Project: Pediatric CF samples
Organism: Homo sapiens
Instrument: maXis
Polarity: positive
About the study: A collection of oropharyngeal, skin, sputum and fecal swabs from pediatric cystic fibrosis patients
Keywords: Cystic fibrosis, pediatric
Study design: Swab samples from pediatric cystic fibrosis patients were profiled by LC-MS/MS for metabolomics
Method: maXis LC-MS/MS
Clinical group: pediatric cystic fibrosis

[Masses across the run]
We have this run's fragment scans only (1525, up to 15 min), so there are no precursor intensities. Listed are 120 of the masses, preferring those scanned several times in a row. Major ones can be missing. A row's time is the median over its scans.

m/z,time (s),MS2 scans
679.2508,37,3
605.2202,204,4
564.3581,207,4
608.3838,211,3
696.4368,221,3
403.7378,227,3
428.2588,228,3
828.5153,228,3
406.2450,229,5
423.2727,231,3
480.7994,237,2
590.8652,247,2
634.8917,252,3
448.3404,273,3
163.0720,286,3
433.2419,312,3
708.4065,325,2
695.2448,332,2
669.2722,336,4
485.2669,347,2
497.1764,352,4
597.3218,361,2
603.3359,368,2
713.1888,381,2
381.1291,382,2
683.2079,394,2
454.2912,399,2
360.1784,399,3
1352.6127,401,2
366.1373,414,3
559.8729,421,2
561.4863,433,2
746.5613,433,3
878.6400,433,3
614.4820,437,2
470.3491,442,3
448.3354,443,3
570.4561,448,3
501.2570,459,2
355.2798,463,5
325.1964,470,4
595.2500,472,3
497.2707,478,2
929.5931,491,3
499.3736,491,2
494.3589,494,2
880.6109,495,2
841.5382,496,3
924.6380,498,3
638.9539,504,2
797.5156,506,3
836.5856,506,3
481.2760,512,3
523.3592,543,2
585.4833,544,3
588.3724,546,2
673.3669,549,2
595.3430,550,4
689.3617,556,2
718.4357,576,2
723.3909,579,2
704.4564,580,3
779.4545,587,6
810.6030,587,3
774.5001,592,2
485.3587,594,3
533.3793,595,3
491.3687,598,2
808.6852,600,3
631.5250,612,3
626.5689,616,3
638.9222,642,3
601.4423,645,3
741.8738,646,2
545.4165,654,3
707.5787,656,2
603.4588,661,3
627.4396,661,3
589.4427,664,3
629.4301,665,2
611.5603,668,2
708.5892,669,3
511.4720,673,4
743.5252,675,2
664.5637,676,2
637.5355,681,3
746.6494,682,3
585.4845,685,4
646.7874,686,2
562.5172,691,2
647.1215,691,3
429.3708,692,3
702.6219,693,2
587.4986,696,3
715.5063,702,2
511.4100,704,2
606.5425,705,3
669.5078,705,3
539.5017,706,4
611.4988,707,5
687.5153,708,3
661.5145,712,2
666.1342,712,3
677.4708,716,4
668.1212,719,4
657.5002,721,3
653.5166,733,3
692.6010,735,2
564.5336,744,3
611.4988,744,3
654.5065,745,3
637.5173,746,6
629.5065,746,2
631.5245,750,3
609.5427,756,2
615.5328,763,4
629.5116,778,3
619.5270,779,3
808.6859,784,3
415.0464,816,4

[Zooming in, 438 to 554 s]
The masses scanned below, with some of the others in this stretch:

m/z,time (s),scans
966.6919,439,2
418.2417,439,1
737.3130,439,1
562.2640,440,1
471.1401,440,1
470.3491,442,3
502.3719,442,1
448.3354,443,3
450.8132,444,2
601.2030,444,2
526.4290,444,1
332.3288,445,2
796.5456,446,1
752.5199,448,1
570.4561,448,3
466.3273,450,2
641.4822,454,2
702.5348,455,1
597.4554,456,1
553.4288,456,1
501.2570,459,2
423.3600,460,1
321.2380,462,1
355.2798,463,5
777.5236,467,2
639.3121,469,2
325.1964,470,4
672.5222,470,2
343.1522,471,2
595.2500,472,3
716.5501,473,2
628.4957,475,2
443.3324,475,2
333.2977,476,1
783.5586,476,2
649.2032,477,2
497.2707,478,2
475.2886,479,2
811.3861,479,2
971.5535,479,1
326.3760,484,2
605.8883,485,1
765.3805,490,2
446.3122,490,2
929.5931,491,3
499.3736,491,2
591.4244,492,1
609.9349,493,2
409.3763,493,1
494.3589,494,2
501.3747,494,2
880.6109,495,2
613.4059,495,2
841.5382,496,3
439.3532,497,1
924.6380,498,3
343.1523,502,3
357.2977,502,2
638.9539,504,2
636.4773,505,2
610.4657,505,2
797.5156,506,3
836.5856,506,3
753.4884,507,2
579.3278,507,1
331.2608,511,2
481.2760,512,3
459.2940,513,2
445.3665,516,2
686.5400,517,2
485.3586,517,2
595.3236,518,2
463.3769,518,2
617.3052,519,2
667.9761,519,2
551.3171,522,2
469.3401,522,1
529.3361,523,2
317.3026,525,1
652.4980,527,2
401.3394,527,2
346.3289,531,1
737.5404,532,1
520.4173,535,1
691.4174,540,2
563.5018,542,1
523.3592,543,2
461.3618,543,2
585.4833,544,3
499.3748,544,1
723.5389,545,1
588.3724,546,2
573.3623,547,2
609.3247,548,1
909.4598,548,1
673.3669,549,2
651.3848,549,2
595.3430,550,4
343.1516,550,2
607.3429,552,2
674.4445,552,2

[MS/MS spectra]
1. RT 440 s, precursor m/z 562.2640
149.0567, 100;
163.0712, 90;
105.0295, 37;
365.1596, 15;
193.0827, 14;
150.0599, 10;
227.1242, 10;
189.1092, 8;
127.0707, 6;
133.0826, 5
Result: Tentative composition C29H40NO10+. Another ion of the same compound would help confirm this. Some main peaks are unassigned, so the spectrum may be mixed.

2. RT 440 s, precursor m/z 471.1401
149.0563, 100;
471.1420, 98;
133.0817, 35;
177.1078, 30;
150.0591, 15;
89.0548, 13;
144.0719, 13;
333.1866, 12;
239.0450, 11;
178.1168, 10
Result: Tentative composition C23H28KO8+. A better scan would help confirm this. Some main peaks are unassigned, so the spectrum may be mixed.

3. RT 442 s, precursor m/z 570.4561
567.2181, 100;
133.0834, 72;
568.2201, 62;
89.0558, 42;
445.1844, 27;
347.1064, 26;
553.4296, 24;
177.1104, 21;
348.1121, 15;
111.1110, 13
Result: Tentative composition C29H64NO9+. A better scan would help confirm this. Some main peaks are unassigned, so the spectrum may be mixed.

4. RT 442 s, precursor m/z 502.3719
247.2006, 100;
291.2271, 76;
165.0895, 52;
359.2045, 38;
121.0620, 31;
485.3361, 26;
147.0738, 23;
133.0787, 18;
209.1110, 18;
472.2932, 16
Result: Ion formula C27H52NO7+; adduct and structure open. A better scan would help confirm this.

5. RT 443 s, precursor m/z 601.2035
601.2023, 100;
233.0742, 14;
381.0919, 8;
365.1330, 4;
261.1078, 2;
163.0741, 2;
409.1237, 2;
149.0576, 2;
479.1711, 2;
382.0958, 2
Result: Tentative composition C32H34NaO10+. A better scan would help confirm this.
Assigned peaks: 149.0576 C7H10NaO2+; 163.0741 C10H11O2+; 261.1078 C13H18NaO4+; 381.0919 C19H18NaO7+; 409.1237 C21H22NaO7+; 479.1711 C27H27O8+; 601.2023 C32H34NaO10+ precursor

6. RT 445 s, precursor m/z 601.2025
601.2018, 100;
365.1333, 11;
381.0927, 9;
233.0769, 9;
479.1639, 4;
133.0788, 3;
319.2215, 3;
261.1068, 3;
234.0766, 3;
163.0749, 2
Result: Tentative composition C32H34NaO10+. A better scan would help confirm this.
Assigned peaks: 163.0749 C10H11O2+; 233.0769 C11H14NaO4+; 381.0927 C19H18NaO7+; 479.1639 C25H28NaO8+; 601.2018 C32H34NaO10+ precursor

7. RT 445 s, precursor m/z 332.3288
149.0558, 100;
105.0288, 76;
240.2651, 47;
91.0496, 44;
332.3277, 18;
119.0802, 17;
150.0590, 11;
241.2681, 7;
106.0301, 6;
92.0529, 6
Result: Tentative composition C23H42N+. A better scan would help confirm this. Some main peaks are unassigned, so the spectrum may be mixed.

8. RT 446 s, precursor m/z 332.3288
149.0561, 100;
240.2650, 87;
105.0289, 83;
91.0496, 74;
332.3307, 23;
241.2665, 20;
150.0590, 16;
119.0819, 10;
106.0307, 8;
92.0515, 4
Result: Tentative composition C23H42N+. A better scan would help confirm this. Some main peaks are unassigned, so the spectrum may be mixed.

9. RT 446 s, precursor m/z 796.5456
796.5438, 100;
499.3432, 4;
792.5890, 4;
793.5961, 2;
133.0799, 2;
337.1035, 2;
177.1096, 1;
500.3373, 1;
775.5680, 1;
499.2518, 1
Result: Tentative composition C44H79NO9P+. A better scan would help confirm this.

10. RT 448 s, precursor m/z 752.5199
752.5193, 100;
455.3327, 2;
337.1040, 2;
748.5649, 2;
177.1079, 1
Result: Tentative composition C42H75NO8P+. A better scan would help confirm this.

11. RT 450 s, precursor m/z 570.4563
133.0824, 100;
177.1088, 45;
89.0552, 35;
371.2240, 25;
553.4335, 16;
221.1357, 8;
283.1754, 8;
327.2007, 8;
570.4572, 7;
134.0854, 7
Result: Tentative composition C29H64NO9+. A better scan would help confirm this. Some main peaks are unassigned, so the spectrum may be mixed.

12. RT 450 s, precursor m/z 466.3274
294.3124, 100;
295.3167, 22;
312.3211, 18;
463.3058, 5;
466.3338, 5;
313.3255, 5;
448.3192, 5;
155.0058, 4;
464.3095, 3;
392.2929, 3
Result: Tentative composition C23H49NO6P+. The call may need more than this one scan.

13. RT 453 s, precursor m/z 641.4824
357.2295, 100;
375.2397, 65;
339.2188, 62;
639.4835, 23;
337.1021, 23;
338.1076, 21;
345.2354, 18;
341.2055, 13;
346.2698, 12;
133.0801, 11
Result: Tentative composition C33H69O11+. A better scan would help confirm this. Some main peaks are unassigned, so the spectrum may be mixed.

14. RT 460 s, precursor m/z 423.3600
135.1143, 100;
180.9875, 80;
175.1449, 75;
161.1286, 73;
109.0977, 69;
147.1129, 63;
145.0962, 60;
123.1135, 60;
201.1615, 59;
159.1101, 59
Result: Tentative composition C30H47O+. Some main peaks are unassigned, so the spectrum may be mixed.

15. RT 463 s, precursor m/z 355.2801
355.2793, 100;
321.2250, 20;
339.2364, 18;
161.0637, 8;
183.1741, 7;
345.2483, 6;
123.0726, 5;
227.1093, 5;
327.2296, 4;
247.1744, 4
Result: Tentative composition C19H40NaO4+. Another ion of the same compound would help confirm this.

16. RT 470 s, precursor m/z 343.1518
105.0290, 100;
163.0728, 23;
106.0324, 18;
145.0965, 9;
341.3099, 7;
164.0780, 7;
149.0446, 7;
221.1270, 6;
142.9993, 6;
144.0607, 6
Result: Ion formula C20H23O5+; adduct and structure open. Some main peaks are unassigned, so the spectrum may be mixed.

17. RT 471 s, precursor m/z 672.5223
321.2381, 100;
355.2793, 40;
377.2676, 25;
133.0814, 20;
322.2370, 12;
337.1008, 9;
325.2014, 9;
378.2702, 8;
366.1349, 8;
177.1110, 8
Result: Tentative composition C34H74NO11+. A better scan would help confirm this. Some main peaks are unassigned, so the spectrum may be mixed.

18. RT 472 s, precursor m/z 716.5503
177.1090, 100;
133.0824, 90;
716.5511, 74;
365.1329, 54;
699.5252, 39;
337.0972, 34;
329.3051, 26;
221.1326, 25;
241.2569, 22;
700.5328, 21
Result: Tentative composition C36H78NO12+. A better scan would help confirm this. Some main peaks are unassigned, so the spectrum may be mixed.

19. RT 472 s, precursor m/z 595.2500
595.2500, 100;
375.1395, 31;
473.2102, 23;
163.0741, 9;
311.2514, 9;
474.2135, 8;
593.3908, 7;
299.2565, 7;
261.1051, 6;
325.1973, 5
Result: Tentative composition C31H40NaO10+. A better scan would help confirm this.

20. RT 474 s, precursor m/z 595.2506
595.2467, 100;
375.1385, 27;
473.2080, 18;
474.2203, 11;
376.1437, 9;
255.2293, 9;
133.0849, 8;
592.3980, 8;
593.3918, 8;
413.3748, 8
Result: Tentative composition C31H40NaO10+. A better scan would help confirm this.

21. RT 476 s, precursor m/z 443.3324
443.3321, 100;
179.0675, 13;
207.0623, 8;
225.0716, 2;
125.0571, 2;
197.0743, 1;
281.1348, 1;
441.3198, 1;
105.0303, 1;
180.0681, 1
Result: Ion C23H48NaO6+, likely [M+Na]+ of C23H48O6; structure open. Likely class: Organooxygen compounds. Another ion of the same compound would help confirm this.
Assigned peaks: 125.0571 C5H10NaO2+; 443.3321 C23H48NaO6+ precursor

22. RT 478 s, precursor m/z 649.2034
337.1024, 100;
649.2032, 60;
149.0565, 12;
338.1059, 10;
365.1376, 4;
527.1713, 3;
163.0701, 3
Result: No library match. Formula candidates: C24H38N2NaO17+, score 0.09.

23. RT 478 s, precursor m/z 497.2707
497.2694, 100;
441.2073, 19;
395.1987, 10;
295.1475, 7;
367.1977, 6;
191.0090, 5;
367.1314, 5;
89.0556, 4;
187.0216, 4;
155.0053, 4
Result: Ion formula C24H42NaO9+; adduct and structure open. Another ion of the same compound would help confirm this.

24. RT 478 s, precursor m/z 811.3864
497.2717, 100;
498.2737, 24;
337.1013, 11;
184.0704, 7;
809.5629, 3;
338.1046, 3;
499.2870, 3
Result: Ion C42H60NaO14+, likely [M+Na]+ of C42H60O14; structure open.

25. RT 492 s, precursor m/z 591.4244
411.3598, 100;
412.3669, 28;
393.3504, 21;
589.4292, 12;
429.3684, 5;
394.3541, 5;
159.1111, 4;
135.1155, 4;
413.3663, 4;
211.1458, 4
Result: Ion C35H59O7+, likely [M+H]+ of C35H58O7; structure open.
Chance of each structure for C35H58O7 [M+H]+: CCC(CCC(C)C1CCC2C3C(=O)C=C4CC(OC5OC(CO)C(O)C(O)C5O)CCC4(C)C3CCC12C)C(C)C: 0.47; none of these: 0.53
Assigned peaks: 135.1155 C10H15+; 393.3504 C29H45+; 411.3598 C29H47O+; 412.3669 C29H48O+•

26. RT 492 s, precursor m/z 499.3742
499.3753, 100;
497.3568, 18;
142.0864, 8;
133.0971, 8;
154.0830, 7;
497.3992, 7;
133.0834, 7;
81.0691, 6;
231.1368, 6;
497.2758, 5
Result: Tentative composition C30H52NaO4+.

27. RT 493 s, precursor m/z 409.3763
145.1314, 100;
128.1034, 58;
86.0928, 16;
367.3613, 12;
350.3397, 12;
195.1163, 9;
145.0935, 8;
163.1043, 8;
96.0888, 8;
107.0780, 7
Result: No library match. Formula: undetermined.

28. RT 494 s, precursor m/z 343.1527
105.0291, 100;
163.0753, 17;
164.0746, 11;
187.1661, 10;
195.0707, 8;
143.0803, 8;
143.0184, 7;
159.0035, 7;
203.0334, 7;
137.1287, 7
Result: Ion formula C20H23O5+; adduct and structure open. Some main peaks are unassigned, so the spectrum may be mixed.

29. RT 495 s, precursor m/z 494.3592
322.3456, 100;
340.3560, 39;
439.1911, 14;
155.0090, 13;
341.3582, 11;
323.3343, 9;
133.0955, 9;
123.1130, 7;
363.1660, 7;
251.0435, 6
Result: Likely the lipid LPE O-20:1 (C25H52NO6P, [M+H]+).
Assigned peaks: 155.0090 C3H8O5P+; 322.3456 C22H44N+; 340.3560 C22H46NO+

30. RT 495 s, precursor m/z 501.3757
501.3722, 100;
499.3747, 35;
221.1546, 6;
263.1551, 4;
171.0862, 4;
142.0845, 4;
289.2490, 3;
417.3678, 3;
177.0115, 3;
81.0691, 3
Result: Tentative composition C26H54NaO7+. Another ion of the same compound would help confirm this.

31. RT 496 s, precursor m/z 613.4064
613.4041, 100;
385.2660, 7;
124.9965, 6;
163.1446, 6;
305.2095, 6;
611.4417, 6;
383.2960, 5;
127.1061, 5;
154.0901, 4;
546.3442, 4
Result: Elutes with scan 25, and the two masses fit one molecule, C35H58O7, as [M+H]+ there and [M+Na]+ here. That would make the ion C35H58NaO7+.

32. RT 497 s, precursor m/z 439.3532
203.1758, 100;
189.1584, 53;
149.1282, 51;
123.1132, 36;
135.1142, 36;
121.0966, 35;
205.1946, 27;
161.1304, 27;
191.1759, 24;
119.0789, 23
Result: Tentative composition C30H47O2+. A better scan would help confirm this. Some main peaks are unassigned, so the spectrum may be mixed.

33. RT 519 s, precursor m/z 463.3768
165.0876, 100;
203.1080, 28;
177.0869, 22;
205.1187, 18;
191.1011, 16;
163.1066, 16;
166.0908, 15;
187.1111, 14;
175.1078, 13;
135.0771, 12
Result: Tentative composition C29H51O4+. Another ion of the same compound would help confirm this. Some main peaks are unassigned, so the spectrum may be mixed.

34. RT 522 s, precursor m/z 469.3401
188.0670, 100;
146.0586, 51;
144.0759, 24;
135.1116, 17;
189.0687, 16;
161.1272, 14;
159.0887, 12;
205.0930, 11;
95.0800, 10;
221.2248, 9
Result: Ion formula C29H45N2O3+; adduct and structure open. Some main peaks are unassigned, so the spectrum may be mixed.

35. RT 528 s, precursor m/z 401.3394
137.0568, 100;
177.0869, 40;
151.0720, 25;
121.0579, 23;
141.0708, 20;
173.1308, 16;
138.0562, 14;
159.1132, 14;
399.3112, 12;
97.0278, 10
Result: Tentative composition C27H45O2+. Some main peaks are unassigned, so the spectrum may be mixed.

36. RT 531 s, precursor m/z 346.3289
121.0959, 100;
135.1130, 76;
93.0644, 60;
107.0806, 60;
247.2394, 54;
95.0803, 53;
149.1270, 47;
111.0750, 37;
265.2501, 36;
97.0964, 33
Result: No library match. Formula: undetermined. By mass alone: 107.0806 C3H11N2O2+.

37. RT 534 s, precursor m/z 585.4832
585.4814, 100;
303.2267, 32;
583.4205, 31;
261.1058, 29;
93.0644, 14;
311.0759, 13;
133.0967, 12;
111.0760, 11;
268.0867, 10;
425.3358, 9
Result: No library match. Formula: undetermined. By mass alone: 133.0967 C5H13N2O2+.

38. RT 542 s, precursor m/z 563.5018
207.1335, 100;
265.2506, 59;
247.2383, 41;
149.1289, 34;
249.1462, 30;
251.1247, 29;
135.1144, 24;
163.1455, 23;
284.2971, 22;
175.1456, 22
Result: Tentative composition C36H67O4+. Some main peaks are unassigned, so the spectrum may be mixed.

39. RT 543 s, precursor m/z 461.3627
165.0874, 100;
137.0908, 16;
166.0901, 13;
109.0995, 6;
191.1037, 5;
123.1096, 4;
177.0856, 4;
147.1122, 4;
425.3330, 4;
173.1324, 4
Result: Tentative composition C29H49O4+. A better scan would help confirm this. Some main peaks are unassigned, so the spectrum may be mixed.

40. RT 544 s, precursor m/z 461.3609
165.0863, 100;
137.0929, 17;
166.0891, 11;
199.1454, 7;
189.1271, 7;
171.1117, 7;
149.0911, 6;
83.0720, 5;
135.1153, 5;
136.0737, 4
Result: Ion C29H49O4+, likely [M+H]+ of C29H48O4; structure open. Some main peaks are unassigned, so the spectrum may be mixed.

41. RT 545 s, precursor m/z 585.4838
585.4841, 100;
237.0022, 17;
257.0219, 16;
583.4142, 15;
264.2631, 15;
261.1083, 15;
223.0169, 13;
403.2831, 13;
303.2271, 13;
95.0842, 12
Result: Tentative composition C36H66NaO4+. Another ion of the same compound would help confirm this.

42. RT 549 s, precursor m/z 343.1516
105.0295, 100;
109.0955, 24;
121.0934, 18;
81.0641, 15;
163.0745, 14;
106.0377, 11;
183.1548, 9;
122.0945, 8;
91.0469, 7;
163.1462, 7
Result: Ion formula C20H23O5+; adduct and structure open. A better scan would help confirm this. Some main peaks are unassigned, so the spectrum may be mixed.

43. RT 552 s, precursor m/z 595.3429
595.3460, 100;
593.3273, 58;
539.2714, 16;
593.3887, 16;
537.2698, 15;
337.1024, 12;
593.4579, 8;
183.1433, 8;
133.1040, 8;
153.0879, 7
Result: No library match. Formula: undetermined.

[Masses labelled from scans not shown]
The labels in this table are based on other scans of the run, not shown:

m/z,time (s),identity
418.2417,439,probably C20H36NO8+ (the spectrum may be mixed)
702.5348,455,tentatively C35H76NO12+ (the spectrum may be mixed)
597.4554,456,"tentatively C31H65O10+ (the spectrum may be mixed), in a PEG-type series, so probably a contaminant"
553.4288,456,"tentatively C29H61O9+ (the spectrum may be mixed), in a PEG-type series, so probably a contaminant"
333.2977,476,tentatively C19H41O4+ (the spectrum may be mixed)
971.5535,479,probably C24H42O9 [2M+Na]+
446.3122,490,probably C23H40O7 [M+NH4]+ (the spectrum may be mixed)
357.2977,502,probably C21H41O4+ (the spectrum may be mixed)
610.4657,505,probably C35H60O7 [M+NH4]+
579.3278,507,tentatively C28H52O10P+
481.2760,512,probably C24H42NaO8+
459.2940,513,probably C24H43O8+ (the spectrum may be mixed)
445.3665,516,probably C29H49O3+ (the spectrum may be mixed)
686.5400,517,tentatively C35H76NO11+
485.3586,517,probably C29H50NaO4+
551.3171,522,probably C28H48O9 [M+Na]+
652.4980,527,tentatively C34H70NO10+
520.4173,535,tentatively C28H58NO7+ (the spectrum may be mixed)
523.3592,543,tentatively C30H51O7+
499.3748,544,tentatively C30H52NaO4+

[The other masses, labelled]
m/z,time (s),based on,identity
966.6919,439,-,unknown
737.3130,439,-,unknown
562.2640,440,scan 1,tentatively C29H40NO10+ (the spectrum may be mixed)
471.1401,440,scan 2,tentatively C23H28KO8+ (the spectrum may be mixed)
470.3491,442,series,"probably a PEG-type polymer or detergent, in a series with steps of C2H4O"
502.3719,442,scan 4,probably C27H52NO7+
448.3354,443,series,"probably a PEG-type polymer or detergent, in a series with steps of C2H4O"
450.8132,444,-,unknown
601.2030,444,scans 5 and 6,tentatively C32H34NaO10+
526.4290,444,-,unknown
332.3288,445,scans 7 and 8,tentatively C23H42N+ (the spectrum may be mixed)
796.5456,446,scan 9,tentatively C44H79NO9P+
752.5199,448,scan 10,tentatively C42H75NO8P+
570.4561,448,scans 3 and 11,tentatively C29H64NO9+ (the spectrum may be mixed)
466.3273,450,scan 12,tentatively C23H49NO6P+
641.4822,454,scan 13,"tentatively C33H69O11+ (the spectrum may be mixed), in a PEG-type series, so probably a contaminant"
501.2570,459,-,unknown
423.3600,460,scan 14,tentatively C30H47O+ (the spectrum may be mixed)
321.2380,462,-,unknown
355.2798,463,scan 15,tentatively C19H40NaO4+
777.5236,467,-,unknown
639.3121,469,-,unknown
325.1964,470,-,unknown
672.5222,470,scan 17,tentatively C34H74NO11+ (the spectrum may be mixed)
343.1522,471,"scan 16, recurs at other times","probably C20H23O5+ (the spectrum may be mixed) (perhaps background, or a peak's tail)"
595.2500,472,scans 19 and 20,tentatively C31H40NaO10+
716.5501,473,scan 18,tentatively C36H78NO12+ (the spectrum may be mixed)
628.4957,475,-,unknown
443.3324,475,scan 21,probably C23H48O6 [M+Na]+
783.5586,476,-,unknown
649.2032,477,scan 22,unknown
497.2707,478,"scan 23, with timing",probably [M+Na]+ of the molecule that gives 971.5535 (C24H42O9)
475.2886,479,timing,probably [M+H]+ of the molecule that gives 971.5535 (C24H42O9)
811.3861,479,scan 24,probably C42H60O14 [M+Na]+
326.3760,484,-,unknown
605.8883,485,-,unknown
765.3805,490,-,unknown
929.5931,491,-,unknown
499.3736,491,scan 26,tentatively C30H52NaO4+
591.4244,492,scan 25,probably C35H58O7 [M+H]+
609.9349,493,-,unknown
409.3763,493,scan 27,unknown
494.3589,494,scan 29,"likely LPE O-20:1, C25H52NO6P [M+H]+"
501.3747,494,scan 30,tentatively C26H54NaO7+
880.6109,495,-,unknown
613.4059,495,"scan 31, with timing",probably [M+Na]+ of the molecule that gives 591.4244 (C35H58O7)
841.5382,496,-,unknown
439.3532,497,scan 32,tentatively C30H47O2+ (the spectrum may be mixed)
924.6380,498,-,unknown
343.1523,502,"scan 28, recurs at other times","probably C20H23O5+ (the spectrum may be mixed) (perhaps background, or a peak's tail)"
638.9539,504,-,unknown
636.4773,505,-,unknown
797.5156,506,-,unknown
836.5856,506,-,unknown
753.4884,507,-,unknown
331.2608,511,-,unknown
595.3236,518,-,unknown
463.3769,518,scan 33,tentatively C29H51O4+ (the spectrum may be mixed)
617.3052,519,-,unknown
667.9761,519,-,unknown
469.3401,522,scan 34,probably C29H45N2O3+ (the spectrum may be mixed)
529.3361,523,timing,probably [M+H]+ of the molecule that gives 551.3171 (C28H48O9)
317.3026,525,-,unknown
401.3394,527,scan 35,tentatively C27H45O2+ (the spectrum may be mixed)
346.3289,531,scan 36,unknown
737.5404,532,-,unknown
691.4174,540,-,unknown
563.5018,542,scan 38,tentatively C36H67O4+ (the spectrum may be mixed)
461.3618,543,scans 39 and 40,probably C29H48O4 [M+H]+ (the spectrum may be mixed)
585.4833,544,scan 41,tentatively C36H66NaO4+
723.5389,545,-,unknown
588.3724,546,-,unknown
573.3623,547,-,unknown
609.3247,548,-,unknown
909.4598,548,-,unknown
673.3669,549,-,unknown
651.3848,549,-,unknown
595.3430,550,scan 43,unknown
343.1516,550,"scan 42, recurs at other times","probably C20H23O5+ (the spectrum may be mixed) (perhaps background, or a peak's tail)"
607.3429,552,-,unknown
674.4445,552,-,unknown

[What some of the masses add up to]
- At 479 s, 3 masses probably come from one molecule, C24H42O9: 971.5535 [2M+Na]+, 475.2886 [M+H]+ and 497.2707 [M+Na]+.
- At 492 s, 2 masses probably come from one molecule, C35H58O7: 591.4244 [M+H]+ and 613.4059 [M+Na]+.
- At 522 s, 2 masses probably come from one molecule, C28H48O9: 551.3171 [M+Na]+ and 529.3361 [M+H]+.